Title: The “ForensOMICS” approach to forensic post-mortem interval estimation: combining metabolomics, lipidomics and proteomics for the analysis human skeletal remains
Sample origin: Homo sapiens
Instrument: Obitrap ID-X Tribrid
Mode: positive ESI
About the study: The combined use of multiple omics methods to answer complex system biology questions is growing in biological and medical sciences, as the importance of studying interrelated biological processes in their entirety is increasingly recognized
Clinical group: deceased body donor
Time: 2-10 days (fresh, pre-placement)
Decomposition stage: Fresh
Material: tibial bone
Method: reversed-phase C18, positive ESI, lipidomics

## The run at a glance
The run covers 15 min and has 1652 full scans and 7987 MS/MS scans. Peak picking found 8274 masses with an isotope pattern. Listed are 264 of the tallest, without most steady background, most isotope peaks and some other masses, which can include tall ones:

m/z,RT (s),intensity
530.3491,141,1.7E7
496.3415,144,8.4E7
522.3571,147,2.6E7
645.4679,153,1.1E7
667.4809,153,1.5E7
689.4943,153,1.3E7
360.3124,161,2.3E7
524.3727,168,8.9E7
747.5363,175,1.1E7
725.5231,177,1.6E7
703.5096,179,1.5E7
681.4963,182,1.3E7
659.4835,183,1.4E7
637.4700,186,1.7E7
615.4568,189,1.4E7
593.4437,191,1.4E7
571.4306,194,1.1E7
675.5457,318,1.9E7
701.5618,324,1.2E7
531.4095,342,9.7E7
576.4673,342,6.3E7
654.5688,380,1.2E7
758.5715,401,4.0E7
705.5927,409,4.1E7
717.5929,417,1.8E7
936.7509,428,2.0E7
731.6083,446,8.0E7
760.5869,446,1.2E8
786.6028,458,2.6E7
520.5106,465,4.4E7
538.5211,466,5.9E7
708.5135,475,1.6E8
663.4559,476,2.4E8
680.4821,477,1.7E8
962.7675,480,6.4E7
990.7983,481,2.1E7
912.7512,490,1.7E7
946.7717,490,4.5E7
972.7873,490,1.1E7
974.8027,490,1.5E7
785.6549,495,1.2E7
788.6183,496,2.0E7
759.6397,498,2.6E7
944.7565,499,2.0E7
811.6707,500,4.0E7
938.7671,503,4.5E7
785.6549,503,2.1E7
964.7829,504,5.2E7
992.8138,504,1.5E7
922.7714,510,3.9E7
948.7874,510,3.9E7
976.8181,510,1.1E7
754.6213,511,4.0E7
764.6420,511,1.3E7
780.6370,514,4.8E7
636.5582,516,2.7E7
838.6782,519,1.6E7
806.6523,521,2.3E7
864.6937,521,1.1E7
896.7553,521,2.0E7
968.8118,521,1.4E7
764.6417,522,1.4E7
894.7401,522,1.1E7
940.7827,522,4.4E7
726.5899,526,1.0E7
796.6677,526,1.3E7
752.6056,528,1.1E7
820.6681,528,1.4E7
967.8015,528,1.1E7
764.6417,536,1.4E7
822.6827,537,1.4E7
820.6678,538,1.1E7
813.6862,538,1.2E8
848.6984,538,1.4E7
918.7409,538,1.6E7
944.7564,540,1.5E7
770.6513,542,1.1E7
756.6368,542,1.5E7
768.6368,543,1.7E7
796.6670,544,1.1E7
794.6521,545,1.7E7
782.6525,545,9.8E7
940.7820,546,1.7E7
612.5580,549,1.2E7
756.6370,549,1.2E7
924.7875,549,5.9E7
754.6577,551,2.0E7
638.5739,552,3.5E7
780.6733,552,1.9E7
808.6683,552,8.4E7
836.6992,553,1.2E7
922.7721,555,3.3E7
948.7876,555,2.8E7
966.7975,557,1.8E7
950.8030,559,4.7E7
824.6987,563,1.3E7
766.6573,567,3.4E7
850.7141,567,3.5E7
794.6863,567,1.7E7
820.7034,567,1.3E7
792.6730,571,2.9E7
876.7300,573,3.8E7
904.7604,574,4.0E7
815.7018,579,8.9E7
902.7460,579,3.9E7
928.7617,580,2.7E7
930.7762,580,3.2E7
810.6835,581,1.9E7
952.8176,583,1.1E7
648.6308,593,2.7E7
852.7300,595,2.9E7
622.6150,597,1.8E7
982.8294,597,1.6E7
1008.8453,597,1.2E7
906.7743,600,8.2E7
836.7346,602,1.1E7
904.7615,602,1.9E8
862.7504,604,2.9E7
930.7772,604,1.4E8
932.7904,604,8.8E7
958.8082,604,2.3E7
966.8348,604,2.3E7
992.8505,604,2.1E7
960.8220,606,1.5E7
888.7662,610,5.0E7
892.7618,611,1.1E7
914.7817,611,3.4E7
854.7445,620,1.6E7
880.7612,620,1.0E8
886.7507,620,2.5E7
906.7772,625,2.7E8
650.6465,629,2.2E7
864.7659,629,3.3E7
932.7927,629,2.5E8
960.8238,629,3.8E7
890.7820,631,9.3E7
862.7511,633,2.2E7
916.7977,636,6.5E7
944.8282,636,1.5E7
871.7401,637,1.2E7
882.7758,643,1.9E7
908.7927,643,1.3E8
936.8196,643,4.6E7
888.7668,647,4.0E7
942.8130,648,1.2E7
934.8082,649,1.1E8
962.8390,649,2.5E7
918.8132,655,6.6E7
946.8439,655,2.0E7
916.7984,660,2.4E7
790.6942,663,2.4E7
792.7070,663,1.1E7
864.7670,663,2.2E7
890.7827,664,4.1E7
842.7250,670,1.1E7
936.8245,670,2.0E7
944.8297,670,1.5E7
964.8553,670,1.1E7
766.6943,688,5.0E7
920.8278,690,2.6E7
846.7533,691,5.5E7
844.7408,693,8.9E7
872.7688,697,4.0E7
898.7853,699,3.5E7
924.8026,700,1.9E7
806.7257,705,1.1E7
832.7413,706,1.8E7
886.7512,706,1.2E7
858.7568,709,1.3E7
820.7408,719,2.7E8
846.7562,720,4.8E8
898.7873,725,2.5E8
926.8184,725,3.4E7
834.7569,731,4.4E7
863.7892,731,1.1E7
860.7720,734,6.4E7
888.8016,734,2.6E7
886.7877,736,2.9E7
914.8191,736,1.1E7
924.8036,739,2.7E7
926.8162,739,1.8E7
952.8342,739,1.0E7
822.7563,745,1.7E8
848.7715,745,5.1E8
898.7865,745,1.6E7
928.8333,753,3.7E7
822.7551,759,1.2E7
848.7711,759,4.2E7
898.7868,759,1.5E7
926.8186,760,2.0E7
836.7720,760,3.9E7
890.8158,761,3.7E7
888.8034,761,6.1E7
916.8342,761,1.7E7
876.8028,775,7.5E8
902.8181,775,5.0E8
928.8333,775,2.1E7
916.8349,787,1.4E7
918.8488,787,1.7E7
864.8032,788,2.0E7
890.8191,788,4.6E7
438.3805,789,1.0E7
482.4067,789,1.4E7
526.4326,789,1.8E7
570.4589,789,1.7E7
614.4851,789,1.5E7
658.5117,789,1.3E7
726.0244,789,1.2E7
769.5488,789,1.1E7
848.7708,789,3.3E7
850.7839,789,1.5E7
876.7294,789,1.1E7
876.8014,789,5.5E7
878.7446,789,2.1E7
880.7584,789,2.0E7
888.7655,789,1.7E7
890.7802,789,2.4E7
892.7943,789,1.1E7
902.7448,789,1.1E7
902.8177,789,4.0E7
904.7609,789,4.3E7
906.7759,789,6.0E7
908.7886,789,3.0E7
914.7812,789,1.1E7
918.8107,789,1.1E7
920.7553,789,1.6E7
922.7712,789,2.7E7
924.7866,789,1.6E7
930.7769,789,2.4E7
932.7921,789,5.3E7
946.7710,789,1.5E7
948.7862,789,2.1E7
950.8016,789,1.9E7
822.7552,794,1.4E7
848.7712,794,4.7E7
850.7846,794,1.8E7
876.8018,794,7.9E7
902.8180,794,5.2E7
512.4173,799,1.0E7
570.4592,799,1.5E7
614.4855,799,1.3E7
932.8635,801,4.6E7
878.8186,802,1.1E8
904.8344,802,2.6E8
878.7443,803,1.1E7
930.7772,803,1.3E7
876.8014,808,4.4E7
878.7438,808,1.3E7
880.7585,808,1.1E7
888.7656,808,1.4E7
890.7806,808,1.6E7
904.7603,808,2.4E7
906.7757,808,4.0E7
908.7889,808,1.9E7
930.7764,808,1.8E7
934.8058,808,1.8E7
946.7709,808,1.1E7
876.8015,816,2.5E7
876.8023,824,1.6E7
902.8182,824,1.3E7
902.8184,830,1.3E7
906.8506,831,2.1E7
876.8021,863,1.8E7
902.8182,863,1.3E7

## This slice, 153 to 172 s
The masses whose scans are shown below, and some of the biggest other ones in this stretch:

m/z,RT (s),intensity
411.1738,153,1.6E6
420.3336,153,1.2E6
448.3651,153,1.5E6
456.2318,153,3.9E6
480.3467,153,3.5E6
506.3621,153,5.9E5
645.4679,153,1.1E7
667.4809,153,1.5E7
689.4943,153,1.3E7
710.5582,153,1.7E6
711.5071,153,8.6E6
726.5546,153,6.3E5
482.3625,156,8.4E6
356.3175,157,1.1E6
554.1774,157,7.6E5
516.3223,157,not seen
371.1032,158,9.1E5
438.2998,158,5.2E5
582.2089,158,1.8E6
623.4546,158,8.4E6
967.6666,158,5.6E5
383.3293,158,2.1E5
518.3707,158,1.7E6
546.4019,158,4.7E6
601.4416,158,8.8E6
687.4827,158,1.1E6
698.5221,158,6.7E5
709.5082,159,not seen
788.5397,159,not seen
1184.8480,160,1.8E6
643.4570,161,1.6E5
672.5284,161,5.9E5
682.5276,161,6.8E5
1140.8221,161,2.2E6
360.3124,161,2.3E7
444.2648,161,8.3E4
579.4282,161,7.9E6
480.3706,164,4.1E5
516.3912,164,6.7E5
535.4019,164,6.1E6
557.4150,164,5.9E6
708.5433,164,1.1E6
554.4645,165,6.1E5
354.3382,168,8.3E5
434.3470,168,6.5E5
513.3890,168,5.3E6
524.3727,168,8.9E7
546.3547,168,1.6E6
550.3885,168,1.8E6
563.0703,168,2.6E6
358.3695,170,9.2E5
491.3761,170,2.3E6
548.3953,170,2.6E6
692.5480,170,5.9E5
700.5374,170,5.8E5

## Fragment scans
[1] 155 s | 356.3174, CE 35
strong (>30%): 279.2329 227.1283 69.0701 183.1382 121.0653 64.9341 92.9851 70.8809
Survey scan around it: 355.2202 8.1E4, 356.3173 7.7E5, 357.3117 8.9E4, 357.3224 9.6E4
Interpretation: Best ion formula, uncertain: C21H42NO3+. (p = 0.66).
Peak formulas, by exact mass:
69.0701: C5H9+
121.0653: C8H9O+
183.1382: C11H19O2+
279.2329: C18H31O2+

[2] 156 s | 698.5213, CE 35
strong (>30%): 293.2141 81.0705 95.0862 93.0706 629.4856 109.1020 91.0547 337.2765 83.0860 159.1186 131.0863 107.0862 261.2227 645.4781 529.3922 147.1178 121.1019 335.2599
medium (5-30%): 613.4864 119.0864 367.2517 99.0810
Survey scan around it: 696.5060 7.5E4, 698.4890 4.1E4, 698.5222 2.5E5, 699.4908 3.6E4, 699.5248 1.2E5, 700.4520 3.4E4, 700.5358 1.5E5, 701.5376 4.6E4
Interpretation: Best ion formula, uncertain: C39H72NO9+. (p = 0.51).
Peak formulas, by exact mass:
81.0705: C6H9+
83.0860: C6H11+
91.0547: C7H7+
93.0706: C7H9+
95.0862: C7H11+
99.0810: C6H11O+
107.0862: C8H11+
109.1020: C8H13+
119.0864: C9H11+
131.0863: C10H11+
147.1178: C11H15+
293.2141: C21H27N+•
335.2599: C24H33N+•
337.2765: C24H35N+•
367.2517: C24H33NO2+•

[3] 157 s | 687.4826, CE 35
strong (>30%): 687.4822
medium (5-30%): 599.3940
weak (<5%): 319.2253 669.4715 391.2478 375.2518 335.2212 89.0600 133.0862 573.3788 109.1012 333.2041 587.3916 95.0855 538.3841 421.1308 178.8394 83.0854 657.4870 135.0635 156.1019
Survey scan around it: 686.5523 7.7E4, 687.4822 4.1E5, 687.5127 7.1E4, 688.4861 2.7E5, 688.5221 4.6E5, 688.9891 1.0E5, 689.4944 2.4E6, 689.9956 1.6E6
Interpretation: Ion C39H68NaO8+, likely [M+Na]+ of C39H68O8; structure open. This scan alone may not settle the call. (p = 0.80).
Peak formulas, by exact mass:
83.0854: C6H11+
95.0855: C7H11+
109.1012: C8H13+
319.2253: C18H32NaO3+
333.2041: C18H30NaO4+
335.2212: C20H31O4+
391.2478: C23H35O5+
573.3788: C32H54NaO7+
587.3916: C33H56NaO7+
599.3940: C34H56NaO7+
669.4715: C39H66NaO7+
687.4822: C39H68NaO8+ (precursor)

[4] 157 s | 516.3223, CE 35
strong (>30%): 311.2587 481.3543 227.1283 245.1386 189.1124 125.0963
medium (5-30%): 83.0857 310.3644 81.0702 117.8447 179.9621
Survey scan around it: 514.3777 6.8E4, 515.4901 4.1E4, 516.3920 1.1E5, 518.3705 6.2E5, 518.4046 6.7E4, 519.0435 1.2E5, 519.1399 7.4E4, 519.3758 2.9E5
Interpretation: Low-mass fragments fit 125.0963 C8H13O+, 83.0857 C6H11+, 81.0702 C6H9+.

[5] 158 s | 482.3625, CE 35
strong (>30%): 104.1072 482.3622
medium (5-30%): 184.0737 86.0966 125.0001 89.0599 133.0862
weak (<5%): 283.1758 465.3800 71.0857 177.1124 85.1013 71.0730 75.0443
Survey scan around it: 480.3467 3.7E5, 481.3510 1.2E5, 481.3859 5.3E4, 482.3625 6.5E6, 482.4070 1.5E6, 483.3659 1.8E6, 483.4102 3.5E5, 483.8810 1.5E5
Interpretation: A weak lead: LPC O-16:0, C24H52NO6P, [M+H]+. (p = 0.52).
Peak formulas, by exact mass:
86.0966: C5H12N+
104.1072: C5H14NO+
125.0001: C2H6O4P+
184.0737: C5H15NO4P+
482.3622: C24H53NO6P+ (precursor)

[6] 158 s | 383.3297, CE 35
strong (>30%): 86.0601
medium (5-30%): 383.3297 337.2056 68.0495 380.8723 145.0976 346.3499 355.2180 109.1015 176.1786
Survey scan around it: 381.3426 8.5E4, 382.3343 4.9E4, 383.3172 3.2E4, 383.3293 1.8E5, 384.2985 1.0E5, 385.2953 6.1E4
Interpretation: Low-mass fragments fit 145.0976 C6H13N2O2+, 109.1015 C8H13+, 86.0601 C4H8NO+, 68.0495 C4H6N+.

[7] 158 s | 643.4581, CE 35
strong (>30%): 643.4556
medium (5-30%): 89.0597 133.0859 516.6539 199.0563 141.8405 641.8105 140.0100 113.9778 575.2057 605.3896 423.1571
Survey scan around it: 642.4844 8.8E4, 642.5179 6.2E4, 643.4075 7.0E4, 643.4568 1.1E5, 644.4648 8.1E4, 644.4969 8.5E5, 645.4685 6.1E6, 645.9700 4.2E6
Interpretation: Low-mass fragments fit 133.0859 C6H13O3+, 89.0597 C4H9O2+.

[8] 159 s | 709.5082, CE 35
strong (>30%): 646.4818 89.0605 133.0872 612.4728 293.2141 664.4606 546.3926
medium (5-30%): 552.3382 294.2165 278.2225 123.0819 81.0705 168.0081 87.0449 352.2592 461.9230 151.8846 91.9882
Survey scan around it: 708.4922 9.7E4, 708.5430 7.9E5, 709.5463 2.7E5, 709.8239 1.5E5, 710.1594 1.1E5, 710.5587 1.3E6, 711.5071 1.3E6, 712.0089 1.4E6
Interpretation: Low-mass fragments fit 89.0605 C4H9O2+, 81.0705 C6H9+.

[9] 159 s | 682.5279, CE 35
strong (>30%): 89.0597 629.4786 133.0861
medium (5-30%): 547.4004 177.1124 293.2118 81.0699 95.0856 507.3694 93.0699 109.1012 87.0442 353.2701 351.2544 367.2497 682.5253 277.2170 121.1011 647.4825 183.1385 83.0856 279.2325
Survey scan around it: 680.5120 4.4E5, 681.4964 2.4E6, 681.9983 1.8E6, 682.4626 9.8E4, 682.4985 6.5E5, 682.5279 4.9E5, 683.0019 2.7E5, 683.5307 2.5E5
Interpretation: Ion C39H72NO8+, likely [M+NH4]+ of C39H68O8; structure open. This ion alone may not settle the call. (p = 0.80) The spectrum may be mixed.
Peak formulas, by exact mass:
81.0699: C6H9+
83.0856: C6H11+
87.0442: C4H7O2+
93.0699: C7H9+
95.0856: C7H11+
109.1012: C8H13+
183.1385: C11H19O2+
277.2170: C18H29O2+
279.2325: C18H31O2+
293.2118: C18H29O3+
351.2544: C21H35O4+
353.2701: C21H37O4+
367.2497: C21H35O5+
507.3694: C30H51O6+
629.4786: C39H65O6+
682.5253: C39H72NO8+ (precursor)

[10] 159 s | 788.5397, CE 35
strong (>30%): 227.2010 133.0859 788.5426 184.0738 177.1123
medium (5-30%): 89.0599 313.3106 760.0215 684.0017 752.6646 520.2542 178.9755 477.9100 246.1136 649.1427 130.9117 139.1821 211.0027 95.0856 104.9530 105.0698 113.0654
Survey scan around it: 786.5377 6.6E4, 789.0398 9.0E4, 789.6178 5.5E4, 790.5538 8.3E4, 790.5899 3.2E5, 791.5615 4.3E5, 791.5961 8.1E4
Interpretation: Low-mass fragments fit 133.0859 C6H13O3+, 105.0698 C8H9+, 95.0856 C7H11+, 89.0599 C4H9O2+.

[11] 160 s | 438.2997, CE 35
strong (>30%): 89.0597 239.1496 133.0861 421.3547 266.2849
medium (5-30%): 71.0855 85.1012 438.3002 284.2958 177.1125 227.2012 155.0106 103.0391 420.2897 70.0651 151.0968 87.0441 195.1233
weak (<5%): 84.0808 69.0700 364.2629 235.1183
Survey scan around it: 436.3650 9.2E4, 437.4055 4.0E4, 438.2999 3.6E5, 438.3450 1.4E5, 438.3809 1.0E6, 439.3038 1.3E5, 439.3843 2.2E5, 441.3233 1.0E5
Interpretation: Best ion formula, uncertain: C21H45NO6P+. (p = 0.53) The spectrum may be mixed.
Peak formulas, by exact mass:
70.0651: C4H8N+
71.0855: C5H11+
84.0808: C5H10N+
85.1012: C6H13+
87.0441: C4H7O2+
103.0391: C4H7O3+
155.0106: C3H8O5P+
227.2012: C14H27O2+
266.2849: C18H36N+
284.2958: C18H38NO+
438.3002: C21H45NO6P+ (precursor)

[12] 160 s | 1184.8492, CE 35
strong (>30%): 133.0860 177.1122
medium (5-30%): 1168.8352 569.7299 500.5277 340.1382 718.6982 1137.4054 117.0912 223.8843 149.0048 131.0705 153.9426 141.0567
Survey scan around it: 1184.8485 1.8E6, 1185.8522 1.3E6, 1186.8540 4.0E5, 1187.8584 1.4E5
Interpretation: Low-mass fragments fit 133.0860 C6H13O3+, 131.0705 C6H11O3+, 117.0912 C6H13O2+.

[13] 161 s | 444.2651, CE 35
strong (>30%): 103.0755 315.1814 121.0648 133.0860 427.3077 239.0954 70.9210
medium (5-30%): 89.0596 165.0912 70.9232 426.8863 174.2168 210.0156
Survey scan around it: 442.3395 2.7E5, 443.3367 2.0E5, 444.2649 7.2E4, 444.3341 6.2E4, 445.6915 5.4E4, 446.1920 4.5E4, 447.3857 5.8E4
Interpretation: Tentative formulas, best first: C19H44NO6P2+ 0.14. Low-mass fragments fit 133.0860 C6H13O3+, 121.0648 C8H9O+, 103.0755 C5H11O2+, 89.0596 C4H9O2+.

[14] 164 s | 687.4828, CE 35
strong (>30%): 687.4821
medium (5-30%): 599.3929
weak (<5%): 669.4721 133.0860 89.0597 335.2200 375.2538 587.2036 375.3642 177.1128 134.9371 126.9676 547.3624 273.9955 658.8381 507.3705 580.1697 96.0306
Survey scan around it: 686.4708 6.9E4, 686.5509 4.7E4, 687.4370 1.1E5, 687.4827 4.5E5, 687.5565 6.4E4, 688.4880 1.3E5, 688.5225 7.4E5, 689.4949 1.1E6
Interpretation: Appears at about the same time as scan 9, and together they fit one molecule, C39H68O8, as [M+NH4]+ there and [M+Na]+ here. The ion is then C39H68NaO8+.
Peak formulas, by exact mass:
335.2200: C18H32NaO4+
375.2538: C23H35O4+
507.3705: C30H51O6+
599.3929: C34H56NaO7+
669.4721: C39H66NaO7+
687.4821: C39H68NaO8+ (precursor)

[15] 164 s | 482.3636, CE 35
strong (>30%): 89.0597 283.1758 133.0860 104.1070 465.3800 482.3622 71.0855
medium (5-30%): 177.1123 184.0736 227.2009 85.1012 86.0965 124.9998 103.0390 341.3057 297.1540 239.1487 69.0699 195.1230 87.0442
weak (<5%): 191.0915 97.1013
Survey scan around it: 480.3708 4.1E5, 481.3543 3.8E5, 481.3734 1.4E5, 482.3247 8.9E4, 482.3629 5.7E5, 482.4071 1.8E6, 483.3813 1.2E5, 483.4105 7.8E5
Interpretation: Best ion formula, uncertain: C24H53NO6P+. (p = 0.51) The spectrum may be mixed.
Peak formulas, by exact mass:
69.0699: C5H9+
71.0855: C5H11+
85.1012: C6H13+
86.0965: C5H12N+
87.0442: C4H7O2+
97.1013: C7H13+
103.0390: C4H7O3+
104.1070: C5H14NO+
124.9998: C2H6O4P+
184.0736: C5H15NO4P+
227.2009: C14H27O2+
341.3057: C21H41O3+
482.3622: C24H53NO6P+ (precursor)

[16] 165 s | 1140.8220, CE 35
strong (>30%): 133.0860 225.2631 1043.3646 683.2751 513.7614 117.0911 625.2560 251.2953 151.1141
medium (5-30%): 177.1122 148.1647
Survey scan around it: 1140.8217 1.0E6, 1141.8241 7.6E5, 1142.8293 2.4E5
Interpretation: [M+NH4]+ of C56H114O21; a weak lead is Polyethylene glycol cetyl ether, CCCCCCCCCCCCCCCCOCCOCCOCCOCCOCCOCCOCCOCCOCCOCCOCCOCCOCCOCCOCCOCCOCCOCCOCCOCCO or something close to it. Some main peaks are unassigned, so the spectrum may be mixed.

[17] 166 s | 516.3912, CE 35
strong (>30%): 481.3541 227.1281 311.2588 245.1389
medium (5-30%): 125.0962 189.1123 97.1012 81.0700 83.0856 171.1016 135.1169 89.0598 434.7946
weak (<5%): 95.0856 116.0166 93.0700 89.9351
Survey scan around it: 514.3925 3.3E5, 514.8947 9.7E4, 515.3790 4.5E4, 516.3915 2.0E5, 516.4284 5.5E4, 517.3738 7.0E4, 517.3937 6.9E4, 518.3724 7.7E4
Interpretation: Best ion formula, uncertain: C28H54NO7+.
Peak formulas, by exact mass:
81.0700: C6H9+
83.0856: C6H11+
93.0700: C7H9+
95.0856: C7H11+
97.1012: C7H13+
125.0962: C8H13O+
171.1016: C9H15O3+
189.1123: C9H17O4+
227.1281: C12H19O4+
245.1389: C12H21O5+
311.2588: C19H35O3+
481.3541: C28H49O6+

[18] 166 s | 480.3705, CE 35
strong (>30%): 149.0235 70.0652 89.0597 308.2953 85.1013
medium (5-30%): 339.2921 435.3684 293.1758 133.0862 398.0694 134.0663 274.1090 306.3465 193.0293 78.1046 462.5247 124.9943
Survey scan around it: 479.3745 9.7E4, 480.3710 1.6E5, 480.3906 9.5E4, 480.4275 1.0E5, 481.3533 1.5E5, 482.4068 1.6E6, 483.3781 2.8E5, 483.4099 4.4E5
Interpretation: Best ion formula, uncertain: C28H50NO5+. (p = 0.56) The spectrum may be mixed.
Peak formulas, by exact mass:
70.0652: C4H8N+
85.1013: C6H13+
149.0235: C8H5O3+
293.1758: C17H25O4+
308.2953: C20H38NO+

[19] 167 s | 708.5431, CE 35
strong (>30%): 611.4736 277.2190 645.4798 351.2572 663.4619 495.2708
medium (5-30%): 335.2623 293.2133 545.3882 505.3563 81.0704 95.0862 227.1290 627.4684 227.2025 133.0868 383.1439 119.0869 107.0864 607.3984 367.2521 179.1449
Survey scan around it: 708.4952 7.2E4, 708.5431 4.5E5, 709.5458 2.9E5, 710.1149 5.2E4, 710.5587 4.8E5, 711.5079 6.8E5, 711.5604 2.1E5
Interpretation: Best ion formula, uncertain: C41H74NO8+. This spectrum alone may not be enough to confirm it.

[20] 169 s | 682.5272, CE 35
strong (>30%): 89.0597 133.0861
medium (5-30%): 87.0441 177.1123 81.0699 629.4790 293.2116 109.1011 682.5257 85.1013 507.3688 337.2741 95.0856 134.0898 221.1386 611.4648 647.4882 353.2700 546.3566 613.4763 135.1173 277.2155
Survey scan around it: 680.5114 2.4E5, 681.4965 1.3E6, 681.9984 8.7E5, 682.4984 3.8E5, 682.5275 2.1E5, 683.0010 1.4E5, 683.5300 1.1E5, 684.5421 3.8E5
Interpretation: Best ion formula, uncertain: C39H72NO8+. This ion alone may not settle the call. (p = 0.55) The spectrum may be mixed.
Peak formulas, by exact mass:
81.0699: C6H9+
85.1013: C6H13+
87.0441: C4H7O2+
95.0856: C7H11+
109.1011: C8H13+
277.2155: C18H29O2+
293.2116: C18H29O3+
337.2741: C21H37O3+
353.2700: C21H37O4+
507.3688: C30H51O6+
611.4648: C39H63O5+
629.4790: C39H65O6+
647.4882: C39H67O7+
682.5257: C39H72NO8+ (precursor)

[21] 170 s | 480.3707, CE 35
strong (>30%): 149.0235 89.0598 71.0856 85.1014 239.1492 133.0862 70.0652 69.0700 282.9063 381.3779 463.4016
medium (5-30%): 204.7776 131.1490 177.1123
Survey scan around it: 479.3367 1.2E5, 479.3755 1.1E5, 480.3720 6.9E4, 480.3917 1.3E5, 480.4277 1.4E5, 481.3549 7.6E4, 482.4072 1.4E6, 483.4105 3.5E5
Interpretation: Best ion formula, uncertain: C28H50NO5+. This scan alone may not settle the call. (p = 0.75) The spectrum may be mixed.
Peak formulas, by exact mass:
69.0700: C5H9+
71.0856: C5H11+
85.1014: C6H13+
149.0235: C8H5O3+

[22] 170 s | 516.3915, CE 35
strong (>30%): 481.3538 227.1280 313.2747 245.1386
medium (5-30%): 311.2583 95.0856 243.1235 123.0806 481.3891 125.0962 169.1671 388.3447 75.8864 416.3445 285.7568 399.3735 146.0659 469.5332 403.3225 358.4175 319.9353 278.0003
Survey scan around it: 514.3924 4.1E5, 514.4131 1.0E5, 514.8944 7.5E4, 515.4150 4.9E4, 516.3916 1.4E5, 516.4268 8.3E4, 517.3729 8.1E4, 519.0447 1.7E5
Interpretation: Best ion formula, uncertain: C28H54NO7+.
Peak formulas, by exact mass:
95.0856: C7H11+
123.0806: C8H11O+
125.0962: C8H13O+
227.1280: C12H19O4+
243.1235: C12H19O5+
245.1386: C12H21O5+
311.2583: C19H35O3+
313.2747: C19H37O3+
403.3225: C26H43O3+
481.3538: C28H49O6+

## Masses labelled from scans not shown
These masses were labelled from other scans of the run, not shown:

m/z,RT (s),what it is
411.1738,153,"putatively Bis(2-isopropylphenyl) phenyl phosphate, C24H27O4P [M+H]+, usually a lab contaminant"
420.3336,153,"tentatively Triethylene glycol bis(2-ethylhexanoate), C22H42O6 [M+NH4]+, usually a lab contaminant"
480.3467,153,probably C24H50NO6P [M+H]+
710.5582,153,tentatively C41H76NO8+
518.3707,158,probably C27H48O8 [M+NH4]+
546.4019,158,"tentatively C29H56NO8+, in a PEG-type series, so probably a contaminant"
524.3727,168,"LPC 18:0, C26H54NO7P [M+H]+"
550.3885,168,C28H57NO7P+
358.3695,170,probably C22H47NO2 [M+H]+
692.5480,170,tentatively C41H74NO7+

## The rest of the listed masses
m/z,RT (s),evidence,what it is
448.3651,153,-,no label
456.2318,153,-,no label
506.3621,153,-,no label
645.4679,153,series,"probably a PEG-type polymer or detergent, one of a series with steps of C2H4O"
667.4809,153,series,"probably a PEG-type polymer or detergent, one of a series with steps of C2H4O"
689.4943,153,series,"probably a PEG-type polymer or detergent, one of a series with steps of C2H4O"
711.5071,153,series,"probably a PEG-type polymer or detergent, one of a series with steps of C2H4O"
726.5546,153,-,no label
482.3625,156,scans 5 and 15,"tentatively LPC O-16:0, C24H52NO6P [M+H]+"
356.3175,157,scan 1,tentatively C21H42NO3+
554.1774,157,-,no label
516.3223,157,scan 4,no label
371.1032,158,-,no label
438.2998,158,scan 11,tentatively C21H45NO6P+ (the spectrum may be mixed)
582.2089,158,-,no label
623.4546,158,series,"probably a PEG-type polymer or detergent, one of a series with steps of C2H4O"
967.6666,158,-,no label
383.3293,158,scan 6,no label
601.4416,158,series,"probably a PEG-type polymer or detergent, one of a series with steps of C2H4O"
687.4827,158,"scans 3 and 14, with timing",probably [M+Na]+ of the molecule that gives 682.5276 (C39H68O8)
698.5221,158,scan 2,tentatively C39H72NO9+
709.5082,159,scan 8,no label
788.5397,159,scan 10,no label
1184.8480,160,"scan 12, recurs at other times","no label (perhaps background, or a peak's tail)"
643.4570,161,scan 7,no label
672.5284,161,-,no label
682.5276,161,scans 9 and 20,probably C39H68O8 [M+NH4]+ (the spectrum may be mixed)
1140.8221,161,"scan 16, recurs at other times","tentatively Polyethylene glycol cetyl ether or an isomer, C56H114O21 [M+NH4]+ (the spectrum may be mixed), usually a lab contaminant (perhaps background, or a peak's tail)"
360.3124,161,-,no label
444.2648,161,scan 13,no label
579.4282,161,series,"probably a PEG-type polymer or detergent, one of a series with steps of C2H4O"
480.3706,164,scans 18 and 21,tentatively C28H50NO5+ (the spectrum may be mixed)
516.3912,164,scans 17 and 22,tentatively C28H54NO7+
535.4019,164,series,"probably a PEG-type polymer or detergent, one of a series with steps of C2H4O"
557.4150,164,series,"probably a PEG-type polymer or detergent, one of a series with steps of C2H4O"
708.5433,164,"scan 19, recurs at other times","tentatively C41H74NO8+ (perhaps background, or a peak's tail)"
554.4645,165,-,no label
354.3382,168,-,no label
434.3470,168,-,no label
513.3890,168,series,"probably a PEG-type polymer or detergent, one of a series with steps of C2H4O"
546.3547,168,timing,probably [M+Na]+ of the molecule that gives 524.3727 (LPC 18:0)
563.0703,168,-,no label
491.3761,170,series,"probably a PEG-type polymer or detergent, one of a series with steps of C2H4O"
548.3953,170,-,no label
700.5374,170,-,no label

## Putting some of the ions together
- At 161 s, 2 masses probably come from one molecule, C39H68O8: 682.5276 [M+NH4]+ and 687.4827 [M+Na]+.
- At 168 s, 2 masses probably come from one molecule, LPC 18:0 (C26H54NO7P): 524.3727 [M+H]+ and 546.3547 [M+Na]+.